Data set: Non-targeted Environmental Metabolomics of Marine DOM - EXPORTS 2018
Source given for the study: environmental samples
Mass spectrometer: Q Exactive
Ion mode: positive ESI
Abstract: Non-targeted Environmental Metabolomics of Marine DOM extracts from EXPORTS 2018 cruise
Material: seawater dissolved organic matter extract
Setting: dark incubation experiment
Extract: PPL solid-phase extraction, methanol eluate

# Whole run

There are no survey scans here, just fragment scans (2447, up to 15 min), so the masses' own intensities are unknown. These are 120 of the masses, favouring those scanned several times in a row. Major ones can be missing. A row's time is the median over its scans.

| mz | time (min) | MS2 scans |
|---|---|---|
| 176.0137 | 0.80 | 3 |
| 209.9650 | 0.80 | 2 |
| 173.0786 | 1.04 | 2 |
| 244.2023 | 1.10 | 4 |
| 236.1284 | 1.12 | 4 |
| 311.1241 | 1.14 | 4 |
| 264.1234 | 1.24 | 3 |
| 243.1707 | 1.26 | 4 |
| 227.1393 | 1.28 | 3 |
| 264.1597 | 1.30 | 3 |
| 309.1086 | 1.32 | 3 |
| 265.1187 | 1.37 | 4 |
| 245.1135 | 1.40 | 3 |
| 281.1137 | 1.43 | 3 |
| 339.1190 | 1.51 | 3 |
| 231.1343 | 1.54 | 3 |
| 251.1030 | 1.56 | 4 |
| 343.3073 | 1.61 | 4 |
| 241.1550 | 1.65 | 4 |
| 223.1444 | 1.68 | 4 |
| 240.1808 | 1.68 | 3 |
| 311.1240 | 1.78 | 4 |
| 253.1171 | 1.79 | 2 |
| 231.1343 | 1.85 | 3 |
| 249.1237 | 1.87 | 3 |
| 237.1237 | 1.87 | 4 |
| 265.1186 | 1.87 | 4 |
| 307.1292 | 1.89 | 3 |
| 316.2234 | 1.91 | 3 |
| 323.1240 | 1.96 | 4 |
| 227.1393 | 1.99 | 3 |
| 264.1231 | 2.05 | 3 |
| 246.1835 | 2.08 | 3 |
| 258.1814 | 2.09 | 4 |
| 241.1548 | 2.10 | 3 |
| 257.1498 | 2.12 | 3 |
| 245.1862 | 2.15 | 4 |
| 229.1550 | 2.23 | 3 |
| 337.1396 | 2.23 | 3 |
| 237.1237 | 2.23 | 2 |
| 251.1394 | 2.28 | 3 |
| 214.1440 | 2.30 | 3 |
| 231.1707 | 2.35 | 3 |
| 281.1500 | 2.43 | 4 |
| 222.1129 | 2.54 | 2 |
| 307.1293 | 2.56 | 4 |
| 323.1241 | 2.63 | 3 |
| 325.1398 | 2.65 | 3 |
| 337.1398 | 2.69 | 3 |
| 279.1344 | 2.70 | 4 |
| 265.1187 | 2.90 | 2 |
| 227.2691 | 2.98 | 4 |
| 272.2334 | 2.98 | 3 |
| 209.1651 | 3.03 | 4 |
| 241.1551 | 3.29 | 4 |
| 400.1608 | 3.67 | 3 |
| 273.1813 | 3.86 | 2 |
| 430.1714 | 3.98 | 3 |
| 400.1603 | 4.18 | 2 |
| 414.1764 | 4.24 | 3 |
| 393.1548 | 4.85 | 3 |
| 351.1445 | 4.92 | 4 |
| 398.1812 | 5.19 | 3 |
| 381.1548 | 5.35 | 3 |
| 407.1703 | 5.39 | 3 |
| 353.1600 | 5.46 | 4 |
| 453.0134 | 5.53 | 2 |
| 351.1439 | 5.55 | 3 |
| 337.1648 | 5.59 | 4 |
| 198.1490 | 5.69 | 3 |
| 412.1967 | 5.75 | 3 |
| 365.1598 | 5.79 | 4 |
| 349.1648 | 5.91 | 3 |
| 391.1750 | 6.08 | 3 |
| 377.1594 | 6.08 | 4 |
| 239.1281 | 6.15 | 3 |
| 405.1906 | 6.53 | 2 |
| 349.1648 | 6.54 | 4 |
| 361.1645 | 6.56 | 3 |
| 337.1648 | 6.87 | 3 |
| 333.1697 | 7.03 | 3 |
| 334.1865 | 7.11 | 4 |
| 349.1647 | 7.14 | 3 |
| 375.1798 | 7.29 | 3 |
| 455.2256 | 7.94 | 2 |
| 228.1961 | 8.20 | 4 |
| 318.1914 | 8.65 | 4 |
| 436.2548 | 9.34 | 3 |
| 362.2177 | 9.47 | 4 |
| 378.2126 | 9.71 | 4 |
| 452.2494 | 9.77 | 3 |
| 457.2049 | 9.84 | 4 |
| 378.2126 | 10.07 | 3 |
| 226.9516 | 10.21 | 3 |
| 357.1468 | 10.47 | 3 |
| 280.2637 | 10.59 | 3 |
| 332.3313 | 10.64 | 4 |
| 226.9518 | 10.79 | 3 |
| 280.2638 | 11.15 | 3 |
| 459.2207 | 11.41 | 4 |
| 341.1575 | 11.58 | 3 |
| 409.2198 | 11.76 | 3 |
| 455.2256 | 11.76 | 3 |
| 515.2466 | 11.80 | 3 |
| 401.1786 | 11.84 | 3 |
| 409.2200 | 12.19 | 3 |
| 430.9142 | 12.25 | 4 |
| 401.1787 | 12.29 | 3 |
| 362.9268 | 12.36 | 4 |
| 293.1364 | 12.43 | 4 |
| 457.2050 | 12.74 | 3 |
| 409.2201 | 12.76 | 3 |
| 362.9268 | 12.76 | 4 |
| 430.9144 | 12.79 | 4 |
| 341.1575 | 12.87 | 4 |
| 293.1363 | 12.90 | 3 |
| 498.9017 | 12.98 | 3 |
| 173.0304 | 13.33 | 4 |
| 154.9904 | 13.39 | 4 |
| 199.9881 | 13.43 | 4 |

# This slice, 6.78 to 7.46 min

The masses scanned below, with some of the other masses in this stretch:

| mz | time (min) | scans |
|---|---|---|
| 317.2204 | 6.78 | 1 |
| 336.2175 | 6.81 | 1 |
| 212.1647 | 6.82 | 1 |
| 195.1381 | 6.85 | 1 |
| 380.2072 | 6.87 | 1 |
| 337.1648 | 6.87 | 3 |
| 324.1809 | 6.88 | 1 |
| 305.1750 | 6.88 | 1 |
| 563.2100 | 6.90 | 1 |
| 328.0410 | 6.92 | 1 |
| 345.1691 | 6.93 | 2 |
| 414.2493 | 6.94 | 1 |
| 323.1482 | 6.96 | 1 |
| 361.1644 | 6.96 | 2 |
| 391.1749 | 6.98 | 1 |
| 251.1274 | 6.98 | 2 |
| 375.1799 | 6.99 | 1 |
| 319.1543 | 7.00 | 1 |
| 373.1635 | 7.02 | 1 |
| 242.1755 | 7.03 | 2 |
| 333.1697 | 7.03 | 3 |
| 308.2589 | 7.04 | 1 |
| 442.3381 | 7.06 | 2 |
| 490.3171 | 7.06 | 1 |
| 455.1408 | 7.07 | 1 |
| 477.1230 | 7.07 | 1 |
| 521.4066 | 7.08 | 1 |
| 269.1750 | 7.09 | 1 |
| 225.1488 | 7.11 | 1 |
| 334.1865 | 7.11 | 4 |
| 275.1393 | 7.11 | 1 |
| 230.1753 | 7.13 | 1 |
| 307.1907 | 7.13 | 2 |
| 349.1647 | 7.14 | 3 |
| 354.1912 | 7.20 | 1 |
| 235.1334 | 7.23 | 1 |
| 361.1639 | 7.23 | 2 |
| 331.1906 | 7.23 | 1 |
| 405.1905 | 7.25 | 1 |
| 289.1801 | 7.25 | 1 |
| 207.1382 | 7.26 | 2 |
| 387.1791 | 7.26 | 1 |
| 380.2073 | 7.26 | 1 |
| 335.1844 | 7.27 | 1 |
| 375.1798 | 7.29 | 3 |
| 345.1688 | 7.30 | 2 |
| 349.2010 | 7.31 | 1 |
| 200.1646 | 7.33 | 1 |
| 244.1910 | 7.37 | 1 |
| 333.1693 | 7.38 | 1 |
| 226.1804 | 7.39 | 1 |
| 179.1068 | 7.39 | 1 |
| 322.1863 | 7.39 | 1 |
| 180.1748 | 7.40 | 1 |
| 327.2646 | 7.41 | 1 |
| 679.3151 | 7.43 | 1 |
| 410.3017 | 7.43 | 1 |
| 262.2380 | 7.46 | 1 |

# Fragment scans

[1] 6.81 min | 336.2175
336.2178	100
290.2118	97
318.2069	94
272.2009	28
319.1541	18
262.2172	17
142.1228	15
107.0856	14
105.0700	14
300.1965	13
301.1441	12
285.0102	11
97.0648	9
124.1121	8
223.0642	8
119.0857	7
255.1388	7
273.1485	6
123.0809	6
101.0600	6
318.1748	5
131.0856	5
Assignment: Composition C19H30NO4+; not identified further. (p = 1.00).
Fragment ions:
  m/z 97.0648 C6H9O+
  m/z 101.0600 C5H9O2+
  m/z 105.0700 C8H9+
  m/z 107.0856 C8H11+
  m/z 119.0857 C9H11+
  m/z 124.1121 C8H14N+
  m/z 131.0856 C10H11+
  m/z 142.1228 C8H16NO+
  m/z 255.1388 C17H19O2+
  m/z 262.2172 C17H28NO+
  m/z 272.2009 C18H26NO+
  m/z 273.1485 C17H21O3+
  m/z 290.2118 C18H28NO2+
  m/z 300.1965 C19H26NO2+
  m/z 318.2069 C19H28NO3+
  m/z 336.2178 C19H30NO4+ (precursor)

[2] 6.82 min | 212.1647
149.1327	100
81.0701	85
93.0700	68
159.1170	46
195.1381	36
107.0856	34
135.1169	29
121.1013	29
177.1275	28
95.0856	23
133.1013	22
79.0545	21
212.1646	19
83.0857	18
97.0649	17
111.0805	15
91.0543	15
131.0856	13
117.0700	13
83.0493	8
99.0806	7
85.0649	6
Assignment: Composition C12H22NO2+; not identified further. (p = 1.00).
Fragment ions:
  m/z 79.0545 C6H7+
  m/z 81.0701 C6H9+
  m/z 83.0493 C5H7O+
  m/z 83.0857 C6H11+
  m/z 85.0649 C5H9O+
  m/z 91.0543 C7H7+
  m/z 93.0700 C7H9+
  m/z 95.0856 C7H11+
  m/z 97.0649 C6H9O+
  m/z 99.0806 C6H11O+
  m/z 107.0856 C8H11+
  m/z 111.0805 C7H11O+
  m/z 117.0700 C9H9+
  m/z 121.1013 C9H13+
  m/z 131.0856 C10H11+
  m/z 133.1013 C10H13+
  m/z 135.1169 C10H15+
  m/z 149.1327 C11H17+
  m/z 159.1170 C12H15+
  m/z 177.1275 C12H17O+
  m/z 195.1381 C12H19O2+
  m/z 212.1646 C12H22NO2+ (precursor)

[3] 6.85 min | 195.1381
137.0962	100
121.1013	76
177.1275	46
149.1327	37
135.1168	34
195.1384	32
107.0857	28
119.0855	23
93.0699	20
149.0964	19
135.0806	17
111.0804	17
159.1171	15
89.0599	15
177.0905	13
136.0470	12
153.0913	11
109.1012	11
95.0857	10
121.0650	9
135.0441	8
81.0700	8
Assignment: Composition C12H19O2+; not identified further. (p = 1.00).
Fragment ions:
  m/z 81.0700 C6H9+
  m/z 93.0699 C7H9+
  m/z 95.0857 C7H11+
  m/z 107.0857 C8H11+
  m/z 109.1012 C8H13+
  m/z 111.0804 C7H11O+
  m/z 119.0855 C9H11+
  m/z 121.0650 C8H9O+
  m/z 121.1013 C9H13+
  m/z 135.0806 C9H11O+
  m/z 135.1168 C10H15+
  m/z 137.0962 C9H13O+
  m/z 149.0964 C10H13O+
  m/z 149.1327 C11H17+
  m/z 153.0913 C9H13O2+
  m/z 159.1171 C12H15+
  m/z 177.1275 C12H17O+
  m/z 195.1384 C12H19O2+ (precursor)

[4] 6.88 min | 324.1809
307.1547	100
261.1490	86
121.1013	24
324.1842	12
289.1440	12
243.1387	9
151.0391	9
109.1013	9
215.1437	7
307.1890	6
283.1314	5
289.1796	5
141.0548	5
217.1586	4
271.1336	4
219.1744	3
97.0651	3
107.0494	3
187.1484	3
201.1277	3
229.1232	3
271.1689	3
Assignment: C17H26NO5+; most likely C17H22O5 as [M+NH4]+. No structure assigned. (p = 0.98).
Fragment ions:
  m/z 109.1013 C8H13+
  m/z 121.1013 C9H13+
  m/z 141.0548 C7H9O3+
  m/z 151.0391 C8H7O3+
  m/z 215.1437 C15H19O+
  m/z 217.1586 C15H21O+
  m/z 243.1387 C16H19O2+
  m/z 261.1490 C16H21O3+
  m/z 289.1440 C17H21O4+
  m/z 307.1547 C17H23O5+
  m/z 324.1842 C17H26NO5+ (precursor)

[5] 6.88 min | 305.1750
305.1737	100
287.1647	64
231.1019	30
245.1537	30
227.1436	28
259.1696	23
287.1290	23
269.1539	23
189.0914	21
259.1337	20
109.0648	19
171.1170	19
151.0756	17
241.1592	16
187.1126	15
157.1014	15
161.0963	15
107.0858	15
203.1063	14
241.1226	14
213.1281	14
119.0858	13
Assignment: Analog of parthenolide (C=C1C(=O)OC2C1CCC(C)=CCCC1(C)OC21); mass difference +56.0262, +C3H4O. Formula C18H24O4, [M+H]+. Treat the relationship as a lead only.
Fragment ions:
  m/z 107.0858 C8H11+
  m/z 109.0648 C7H9O+
  m/z 119.0858 C9H11+
  m/z 151.0756 C9H11O2+
  m/z 157.1014 C12H13+
  m/z 161.0963 C11H13O+
  m/z 171.1170 C13H15+
  m/z 187.1126 C13H15O+
  m/z 189.0914 C12H13O2+
  m/z 203.1063 C13H15O2+
  m/z 213.1281 C15H17O+
  m/z 227.1436 C16H19O+
  m/z 231.1019 C14H15O3+
  m/z 241.1592 C17H21O+
  m/z 245.1537 C16H21O2+
  m/z 259.1337 C16H19O3+
  m/z 259.1696 C17H23O2+
  m/z 269.1539 C18H21O2+
  m/z 287.1647 C18H23O3+
  m/z 305.1737 C18H25O4+ (precursor)

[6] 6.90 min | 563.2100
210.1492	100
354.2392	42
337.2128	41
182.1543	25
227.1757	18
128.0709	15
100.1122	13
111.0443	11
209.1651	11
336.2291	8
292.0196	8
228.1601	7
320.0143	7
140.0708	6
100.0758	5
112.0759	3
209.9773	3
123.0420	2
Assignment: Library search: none. No formula scored well. By mass alone: 140.0708 C7H10NO2+, 128.0709 C6H10NO2+, 111.0443 C6H7O2+, 100.1122 C6H14N+.

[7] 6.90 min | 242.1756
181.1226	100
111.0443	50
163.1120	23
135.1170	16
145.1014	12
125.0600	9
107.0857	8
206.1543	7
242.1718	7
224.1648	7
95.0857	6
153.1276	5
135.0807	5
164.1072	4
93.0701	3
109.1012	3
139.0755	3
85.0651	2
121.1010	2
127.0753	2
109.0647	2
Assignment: Composition C13H24NO3+; not identified further. (p = 1.00).
Fragment ions:
  m/z 95.0857 C7H11+
  m/z 107.0857 C8H11+
  m/z 111.0443 C6H7O2+
  m/z 125.0600 C7H9O2+
  m/z 135.1170 C10H15+
  m/z 145.1014 C11H13+
  m/z 153.1276 C10H17O+
  m/z 163.1120 C11H15O+
  m/z 181.1226 C11H17O2+
  m/z 206.1543 C13H20NO+
  m/z 224.1648 C13H22NO2+

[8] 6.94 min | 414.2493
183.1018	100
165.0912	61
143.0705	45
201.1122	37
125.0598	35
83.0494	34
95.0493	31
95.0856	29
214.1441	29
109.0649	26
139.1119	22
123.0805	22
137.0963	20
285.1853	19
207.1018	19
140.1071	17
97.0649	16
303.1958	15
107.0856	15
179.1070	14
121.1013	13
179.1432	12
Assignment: C21H36NO7+; most likely C21H35NO7 as [M+H]+. No structure assigned. (p = 0.90).
Fragment ions:
  m/z 83.0494 C5H7O+
  m/z 95.0493 C6H7O+
  m/z 95.0856 C7H11+
  m/z 97.0649 C6H9O+
  m/z 107.0856 C8H11+
  m/z 109.0649 C7H9O+
  m/z 121.1013 C9H13+
  m/z 125.0598 C7H9O2+
  m/z 137.0963 C9H13O+
  m/z 139.1119 C9H15O+
  m/z 140.1071 C8H14NO+
  m/z 143.0705 C7H11O3+
  m/z 165.0912 C10H13O2+
  m/z 179.1070 C11H15O2+
  m/z 179.1432 C12H19O+
  m/z 183.1018 C10H15O3+
  m/z 201.1122 C10H17O4+
  m/z 207.1018 C12H15O3+
  m/z 214.1441 C11H20NO3+
  m/z 285.1853 C19H25O2+
  m/z 303.1958 C19H27O3+

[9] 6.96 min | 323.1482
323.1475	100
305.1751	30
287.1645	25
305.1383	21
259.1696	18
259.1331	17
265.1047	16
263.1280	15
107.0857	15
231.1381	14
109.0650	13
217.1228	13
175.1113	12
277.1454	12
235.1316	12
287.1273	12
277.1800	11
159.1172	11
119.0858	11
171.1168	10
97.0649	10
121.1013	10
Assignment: C17H23O6+; most likely C17H22O6 as [M+H]+. No structure assigned. (p = 0.77).
Fragment ions:
  m/z 97.0649 C6H9O+
  m/z 107.0857 C8H11+
  m/z 109.0650 C7H9O+
  m/z 119.0858 C9H11+
  m/z 121.1013 C9H13+
  m/z 159.1172 C12H15+
  m/z 171.1168 C13H15+
  m/z 175.1113 C12H15O+
  m/z 217.1228 C14H17O2+
  m/z 231.1381 C15H19O2+
  m/z 259.1331 C16H19O3+
  m/z 263.1280 C15H19O4+
  m/z 287.1273 C17H19O4+
  m/z 305.1383 C17H21O5+
  m/z 323.1475 C17H23O6+ (precursor)

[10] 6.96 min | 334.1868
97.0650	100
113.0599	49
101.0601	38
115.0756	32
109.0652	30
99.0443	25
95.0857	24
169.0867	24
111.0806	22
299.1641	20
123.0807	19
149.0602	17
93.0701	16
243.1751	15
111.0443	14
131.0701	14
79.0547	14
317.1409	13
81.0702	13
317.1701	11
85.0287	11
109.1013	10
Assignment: C15H28NO7+; most likely C15H24O7 as [M+NH4]+. No structure assigned. (p = 0.90).
Fragment ions:
  m/z 79.0547 C6H7+
  m/z 81.0702 C6H9+
  m/z 85.0287 C4H5O2+
  m/z 93.0701 C7H9+
  m/z 95.0857 C7H11+
  m/z 97.0650 C6H9O+
  m/z 99.0443 C5H7O2+
  m/z 101.0601 C5H9O2+
  m/z 109.0652 C7H9O+
  m/z 109.1013 C8H13+
  m/z 111.0443 C6H7O2+
  m/z 111.0806 C7H11O+
  m/z 113.0599 C6H9O2+
  m/z 115.0756 C6H11O2+
  m/z 131.0701 C6H11O3+
  m/z 149.0602 C9H9O2+
  m/z 169.0867 C9H13O3+

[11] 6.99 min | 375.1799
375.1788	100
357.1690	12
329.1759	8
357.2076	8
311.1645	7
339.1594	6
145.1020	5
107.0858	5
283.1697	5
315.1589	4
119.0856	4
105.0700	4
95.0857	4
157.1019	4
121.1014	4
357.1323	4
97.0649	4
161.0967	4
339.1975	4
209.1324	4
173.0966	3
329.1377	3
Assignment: Composition C21H27O6+; not identified further. (p = 1.00).
Fragment ions:
  m/z 95.0857 C7H11+
  m/z 97.0649 C6H9O+
  m/z 105.0700 C8H9+
  m/z 107.0858 C8H11+
  m/z 119.0856 C9H11+
  m/z 121.1014 C9H13+
  m/z 145.1020 C11H13+
  m/z 157.1019 C12H13+
  m/z 161.0967 C11H13O+
  m/z 173.0966 C12H13O+
  m/z 209.1324 C16H17+
  m/z 283.1697 C19H23O2+
  m/z 311.1645 C20H23O3+
  m/z 315.1589 C19H23O4+
  m/z 329.1377 C19H21O5+
  m/z 329.1759 C20H25O4+
  m/z 339.1594 C21H23O4+
  m/z 357.1690 C21H25O5+
  m/z 375.1788 C21H27O6+ (precursor)

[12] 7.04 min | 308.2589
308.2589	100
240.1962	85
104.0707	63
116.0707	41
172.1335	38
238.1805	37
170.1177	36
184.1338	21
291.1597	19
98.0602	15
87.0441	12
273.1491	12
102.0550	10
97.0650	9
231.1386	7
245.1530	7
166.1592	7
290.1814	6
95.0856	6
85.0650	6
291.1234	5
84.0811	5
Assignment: Composition C19H34NO2+; not identified further. (p = 1.00).
Fragment ions:
  m/z 84.0811 C5H10N+
  m/z 85.0650 C5H9O+
  m/z 87.0441 C4H7O2+
  m/z 95.0856 C7H11+
  m/z 97.0650 C6H9O+
  m/z 98.0602 C5H8NO+
  m/z 102.0550 C4H8NO2+
  m/z 104.0707 C4H10NO2+
  m/z 116.0707 C5H10NO2+
  m/z 166.1592 C11H20N+
  m/z 170.1177 C9H16NO2+
  m/z 172.1335 C9H18NO2+
  m/z 184.1338 C10H18NO2+
  m/z 238.1805 C14H24NO2+
  m/z 240.1962 C14H26NO2+
  m/z 308.2589 C19H34NO2+ (precursor)

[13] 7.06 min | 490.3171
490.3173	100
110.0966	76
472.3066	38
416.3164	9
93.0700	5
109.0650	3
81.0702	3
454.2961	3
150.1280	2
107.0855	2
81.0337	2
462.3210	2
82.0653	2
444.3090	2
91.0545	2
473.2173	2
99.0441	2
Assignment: Composition C28H44NO6+; not identified further. (p = 1.00).
Fragment ions:
  m/z 93.0700 C7H9+
  m/z 109.0650 C7H9O+
  m/z 110.0966 C7H12N+
  m/z 416.3164 C26H42NO3+
  m/z 472.3066 C28H42NO5+
  m/z 490.3173 C28H44NO6+ (precursor)

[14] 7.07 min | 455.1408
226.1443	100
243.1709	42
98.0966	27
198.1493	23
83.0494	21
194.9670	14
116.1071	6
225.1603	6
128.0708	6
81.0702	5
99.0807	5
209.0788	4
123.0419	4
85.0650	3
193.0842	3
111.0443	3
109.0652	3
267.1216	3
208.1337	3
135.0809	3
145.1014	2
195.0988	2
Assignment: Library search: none. No formula scored well. By mass alone: 128.0708 C6H10NO2+, 116.1071 C6H14NO+, 98.0966 C6H12N+, 83.0494 C5H7O+.

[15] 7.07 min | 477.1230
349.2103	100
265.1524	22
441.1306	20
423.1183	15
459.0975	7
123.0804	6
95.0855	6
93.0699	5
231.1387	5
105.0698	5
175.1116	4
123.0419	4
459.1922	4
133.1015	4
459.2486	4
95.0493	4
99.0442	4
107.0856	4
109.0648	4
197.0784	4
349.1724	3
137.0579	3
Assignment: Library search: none. No formula scored well. By mass alone: 95.0855 C7H11+.

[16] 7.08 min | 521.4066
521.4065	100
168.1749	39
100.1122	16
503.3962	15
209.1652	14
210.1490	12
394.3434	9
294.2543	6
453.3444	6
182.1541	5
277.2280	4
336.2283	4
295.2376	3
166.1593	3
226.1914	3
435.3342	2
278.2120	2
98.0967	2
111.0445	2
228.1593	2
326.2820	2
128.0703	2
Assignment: C29H53N4O4+; most likely C29H52N4O4 as [M+H]+. No structure assigned. (p = 0.87).
Fragment ions:
  m/z 98.0967 C6H12N+
  m/z 100.1122 C6H14N+
  m/z 111.0445 C6H7O2+
  m/z 128.0703 C6H10NO2+
  m/z 166.1593 C11H20N+
  m/z 168.1749 C11H22N+
  m/z 182.1541 C11H20NO+
  m/z 209.1652 C12H21N2O+
  m/z 210.1490 C12H20NO2+
  m/z 226.1914 C12H24N3O+
  m/z 228.1593 C12H22NO3+
  m/z 277.2280 C17H29N2O+
  m/z 278.2120 C17H28NO2+
  m/z 294.2543 C17H32N3O+
  m/z 295.2376 C17H31N2O2+
  m/z 336.2283 C18H30N3O3+
  m/z 394.3434 C23H44N3O2+
  m/z 435.3342 C24H43N4O3+
  m/z 453.3444 C24H45N4O4+
  m/z 503.3962 C29H51N4O3+
  m/z 521.4065 C29H53N4O4+ (precursor)

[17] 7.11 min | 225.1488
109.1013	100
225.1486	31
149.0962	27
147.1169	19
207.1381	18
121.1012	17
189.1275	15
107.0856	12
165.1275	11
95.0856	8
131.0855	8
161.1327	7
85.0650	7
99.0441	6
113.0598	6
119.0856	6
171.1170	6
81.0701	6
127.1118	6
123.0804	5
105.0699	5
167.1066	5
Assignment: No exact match. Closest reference: 7-methylidene-10-oxo-4-propan-2-ylundec-5-enoic acid, C=C(C=CC(CCC(=O)O)C(C)C)CCC(C)=O ([M+H]+ 253.1798), shifted by -28.0313 (-C2H4). Formula C13H20O3, [M+H]+. The scaffold is a hypothesis.
Fragment ions:
  m/z 81.0701 C6H9+
  m/z 85.0650 C5H9O+
  m/z 95.0856 C7H11+
  m/z 99.0441 C5H7O2+
  m/z 105.0699 C8H9+
  m/z 107.0856 C8H11+
  m/z 109.1013 C8H13+
  m/z 113.0598 C6H9O2+
  m/z 119.0856 C9H11+
  m/z 121.1012 C9H13+
  m/z 127.1118 C8H15O+
  m/z 131.0855 C10H11+
  m/z 147.1169 C11H15+
  m/z 149.0962 C10H13O+
  m/z 161.1327 C12H17+
  m/z 165.1275 C11H17O+
  m/z 167.1066 C10H15O2+
  m/z 171.1170 C13H15+
  m/z 189.1275 C13H17O+
  m/z 207.1381 C13H19O2+
  m/z 225.1486 C13H21O3+ (precursor)

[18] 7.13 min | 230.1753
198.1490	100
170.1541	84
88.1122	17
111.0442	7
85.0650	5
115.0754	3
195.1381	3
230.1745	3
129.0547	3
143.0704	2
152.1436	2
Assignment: C12H24NO3+; most likely C12H23NO3 as [M+H]+. No structure assigned. (p = 1.00).
Fragment ions:
  m/z 85.0650 C5H9O+
  m/z 88.1122 C5H14N+
  m/z 111.0442 C6H7O2+
  m/z 170.1541 C10H20NO+
  m/z 198.1490 C11H20NO2+
  m/z 230.1745 C12H24NO3+ (precursor)

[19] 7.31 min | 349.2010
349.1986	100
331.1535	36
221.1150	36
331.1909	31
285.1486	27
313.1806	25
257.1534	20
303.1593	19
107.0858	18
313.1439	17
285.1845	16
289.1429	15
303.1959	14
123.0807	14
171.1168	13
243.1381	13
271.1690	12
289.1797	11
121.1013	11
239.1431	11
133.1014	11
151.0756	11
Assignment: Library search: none. No formula scored well. Precursor loses H2O to 331.1909, 2 H2O to 313.1806, C2H6O to 303.1593, CH2O2 + H2O to 285.1845. By mass alone: 171.1168 C13H15+, 151.0756 C9H11O2+, 133.1014 C10H13+, 121.1013 C9H13+, 107.0858 C8H11+.

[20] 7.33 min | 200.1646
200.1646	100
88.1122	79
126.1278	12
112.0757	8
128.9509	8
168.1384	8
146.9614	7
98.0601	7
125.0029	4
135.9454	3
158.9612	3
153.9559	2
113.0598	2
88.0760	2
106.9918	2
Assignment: Composition C11H22NO2+; not identified further. (p = 0.99).
Fragment ions:
  m/z 88.1122 C5H14N+
  m/z 98.0601 C5H8NO+
  m/z 112.0757 C6H10NO+
  m/z 126.1278 C8H16N+
  m/z 168.1384 C10H18NO+
  m/z 200.1646 C11H22NO2+ (precursor)

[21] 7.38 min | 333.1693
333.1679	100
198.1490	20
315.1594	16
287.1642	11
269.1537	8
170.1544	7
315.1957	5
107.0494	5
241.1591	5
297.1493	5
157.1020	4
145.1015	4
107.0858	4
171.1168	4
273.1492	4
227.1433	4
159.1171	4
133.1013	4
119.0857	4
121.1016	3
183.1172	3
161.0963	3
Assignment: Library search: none. No formula scored well. Precursor loses H2O to 315.1594, 2 H2O to 297.1493, CH2O2 to 287.1642, CH2O2 + H2O to 269.1537. By mass alone: 171.1168 C13H15+, 170.1544 C10H20NO+, 159.1171 C12H15+, 145.1015 C11H13+, 133.1013 C10H13+, 121.1016 C9H13+, 119.0857 C9H11+, 107.0858 C8H11+, 107.0494 C7H7O+.

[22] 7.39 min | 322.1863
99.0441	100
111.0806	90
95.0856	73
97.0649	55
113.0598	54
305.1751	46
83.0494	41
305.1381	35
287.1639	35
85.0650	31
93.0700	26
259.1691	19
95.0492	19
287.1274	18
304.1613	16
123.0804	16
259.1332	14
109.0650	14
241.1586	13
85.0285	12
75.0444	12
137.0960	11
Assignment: Ion formula probably C14H28NO7+. (p = 0.75).
Fragment ions:
  m/z 75.0444 C3H7O2+
  m/z 83.0494 C5H7O+
  m/z 85.0285 C4H5O2+
  m/z 85.0650 C5H9O+
  m/z 93.0700 C7H9+
  m/z 95.0492 C6H7O+
  m/z 95.0856 C7H11+
  m/z 97.0649 C6H9O+
  m/z 99.0441 C5H7O2+
  m/z 109.0650 C7H9O+
  m/z 111.0806 C7H11O+
  m/z 113.0598 C6H9O2+
  m/z 137.0960 C9H13O+

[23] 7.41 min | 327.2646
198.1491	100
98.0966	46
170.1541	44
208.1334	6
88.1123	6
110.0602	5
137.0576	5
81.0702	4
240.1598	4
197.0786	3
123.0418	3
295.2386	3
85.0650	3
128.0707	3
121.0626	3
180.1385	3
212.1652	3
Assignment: C18H35N2O3+; most likely C18H34N2O3 as [M+H]+. No structure assigned. (p = 0.89).
Fragment ions:
  m/z 81.0702 C6H9+
  m/z 88.1123 C5H14N+
  m/z 98.0966 C6H12N+
  m/z 110.0602 C6H8NO+
  m/z 170.1541 C10H20NO+
  m/z 198.1491 C11H20NO2+
  m/z 240.1598 C13H22NO3+

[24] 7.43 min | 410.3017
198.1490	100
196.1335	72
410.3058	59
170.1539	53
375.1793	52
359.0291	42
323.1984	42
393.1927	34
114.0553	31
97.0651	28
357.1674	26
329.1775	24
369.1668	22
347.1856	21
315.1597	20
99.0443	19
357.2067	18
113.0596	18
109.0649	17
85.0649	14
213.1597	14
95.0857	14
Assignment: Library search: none. Candidate ion formulas, none certain: C22H40N3O4+, score 0.11. By mass alone: 170.1539 C10H20NO+, 114.0553 C5H8NO2+, 113.0596 C6H9O2+, 109.0649 C7H9O+, 99.0443 C5H7O2+, 97.0651 C6H9O+, 95.0857 C7H11+, 85.0649 C5H9O+.

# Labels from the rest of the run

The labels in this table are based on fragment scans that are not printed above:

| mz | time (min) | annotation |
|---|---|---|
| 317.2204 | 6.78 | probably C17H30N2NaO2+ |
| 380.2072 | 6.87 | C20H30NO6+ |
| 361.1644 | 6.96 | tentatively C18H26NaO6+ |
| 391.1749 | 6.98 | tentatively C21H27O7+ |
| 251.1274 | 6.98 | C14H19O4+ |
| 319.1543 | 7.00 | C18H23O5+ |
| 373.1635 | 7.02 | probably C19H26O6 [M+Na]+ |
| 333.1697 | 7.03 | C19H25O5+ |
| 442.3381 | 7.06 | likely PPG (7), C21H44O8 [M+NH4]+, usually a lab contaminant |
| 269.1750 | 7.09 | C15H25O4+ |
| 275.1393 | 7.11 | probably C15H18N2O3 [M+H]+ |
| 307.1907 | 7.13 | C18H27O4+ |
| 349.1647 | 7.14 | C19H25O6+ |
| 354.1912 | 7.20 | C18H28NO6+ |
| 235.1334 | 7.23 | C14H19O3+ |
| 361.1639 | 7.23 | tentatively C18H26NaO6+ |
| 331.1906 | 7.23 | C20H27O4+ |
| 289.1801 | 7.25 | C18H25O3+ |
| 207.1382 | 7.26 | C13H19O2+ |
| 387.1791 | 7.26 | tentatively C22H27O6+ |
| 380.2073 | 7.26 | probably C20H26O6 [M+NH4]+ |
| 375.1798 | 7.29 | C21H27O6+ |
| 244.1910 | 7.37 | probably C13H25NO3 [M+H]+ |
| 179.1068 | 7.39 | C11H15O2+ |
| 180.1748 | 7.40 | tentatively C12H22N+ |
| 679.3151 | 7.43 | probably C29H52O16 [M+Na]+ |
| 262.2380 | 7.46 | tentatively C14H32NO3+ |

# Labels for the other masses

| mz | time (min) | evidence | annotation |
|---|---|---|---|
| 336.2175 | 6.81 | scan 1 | C19H30NO4+ |
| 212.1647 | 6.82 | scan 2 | C12H22NO2+ |
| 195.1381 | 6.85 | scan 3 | C12H19O2+ |
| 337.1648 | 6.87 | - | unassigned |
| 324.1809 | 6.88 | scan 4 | probably C17H22O5 [M+NH4]+ |
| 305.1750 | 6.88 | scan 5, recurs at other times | probably C18H24O4 [M+H]+ (perhaps background, or a peak's tail) |
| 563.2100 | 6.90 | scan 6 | unassigned |
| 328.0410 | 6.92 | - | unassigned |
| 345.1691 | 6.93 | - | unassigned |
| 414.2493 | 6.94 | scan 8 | probably C21H35NO7 [M+H]+ |
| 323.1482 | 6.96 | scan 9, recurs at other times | probably C17H22O6 [M+H]+ (perhaps background, or a peak's tail) |
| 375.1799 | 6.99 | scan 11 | C21H27O6+ |
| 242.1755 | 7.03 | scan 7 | C13H24NO3+ |
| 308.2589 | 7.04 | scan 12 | C19H34NO2+ |
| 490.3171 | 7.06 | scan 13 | C28H44NO6+ |
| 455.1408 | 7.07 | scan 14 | unassigned |
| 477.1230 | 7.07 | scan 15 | unassigned |
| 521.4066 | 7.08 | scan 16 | probably C29H52N4O4 [M+H]+ |
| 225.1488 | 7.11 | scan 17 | probably C13H20O3 [M+H]+ |
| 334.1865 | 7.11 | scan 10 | probably C15H24O7 [M+NH4]+ |
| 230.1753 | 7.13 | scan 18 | probably C12H23NO3 [M+H]+ |
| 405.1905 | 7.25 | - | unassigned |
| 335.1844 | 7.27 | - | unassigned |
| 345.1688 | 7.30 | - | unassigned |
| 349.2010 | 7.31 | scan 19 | unassigned |
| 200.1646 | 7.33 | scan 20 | C11H22NO2+ |
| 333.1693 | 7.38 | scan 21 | unassigned |
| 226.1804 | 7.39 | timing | probably [M+H-H2O]+ of the molecule that gives 244.1910 (C13H25NO3) |
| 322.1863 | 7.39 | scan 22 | tentatively C14H28NO7+ |
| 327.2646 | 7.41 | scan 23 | probably C18H34N2O3 [M+H]+ |
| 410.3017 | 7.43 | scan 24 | unassigned |

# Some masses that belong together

- At 7.37 min, 2 masses probably come from one molecule, C13H25NO3: 244.1910 [M+H]+ and 226.1804 [M+H-H2O]+.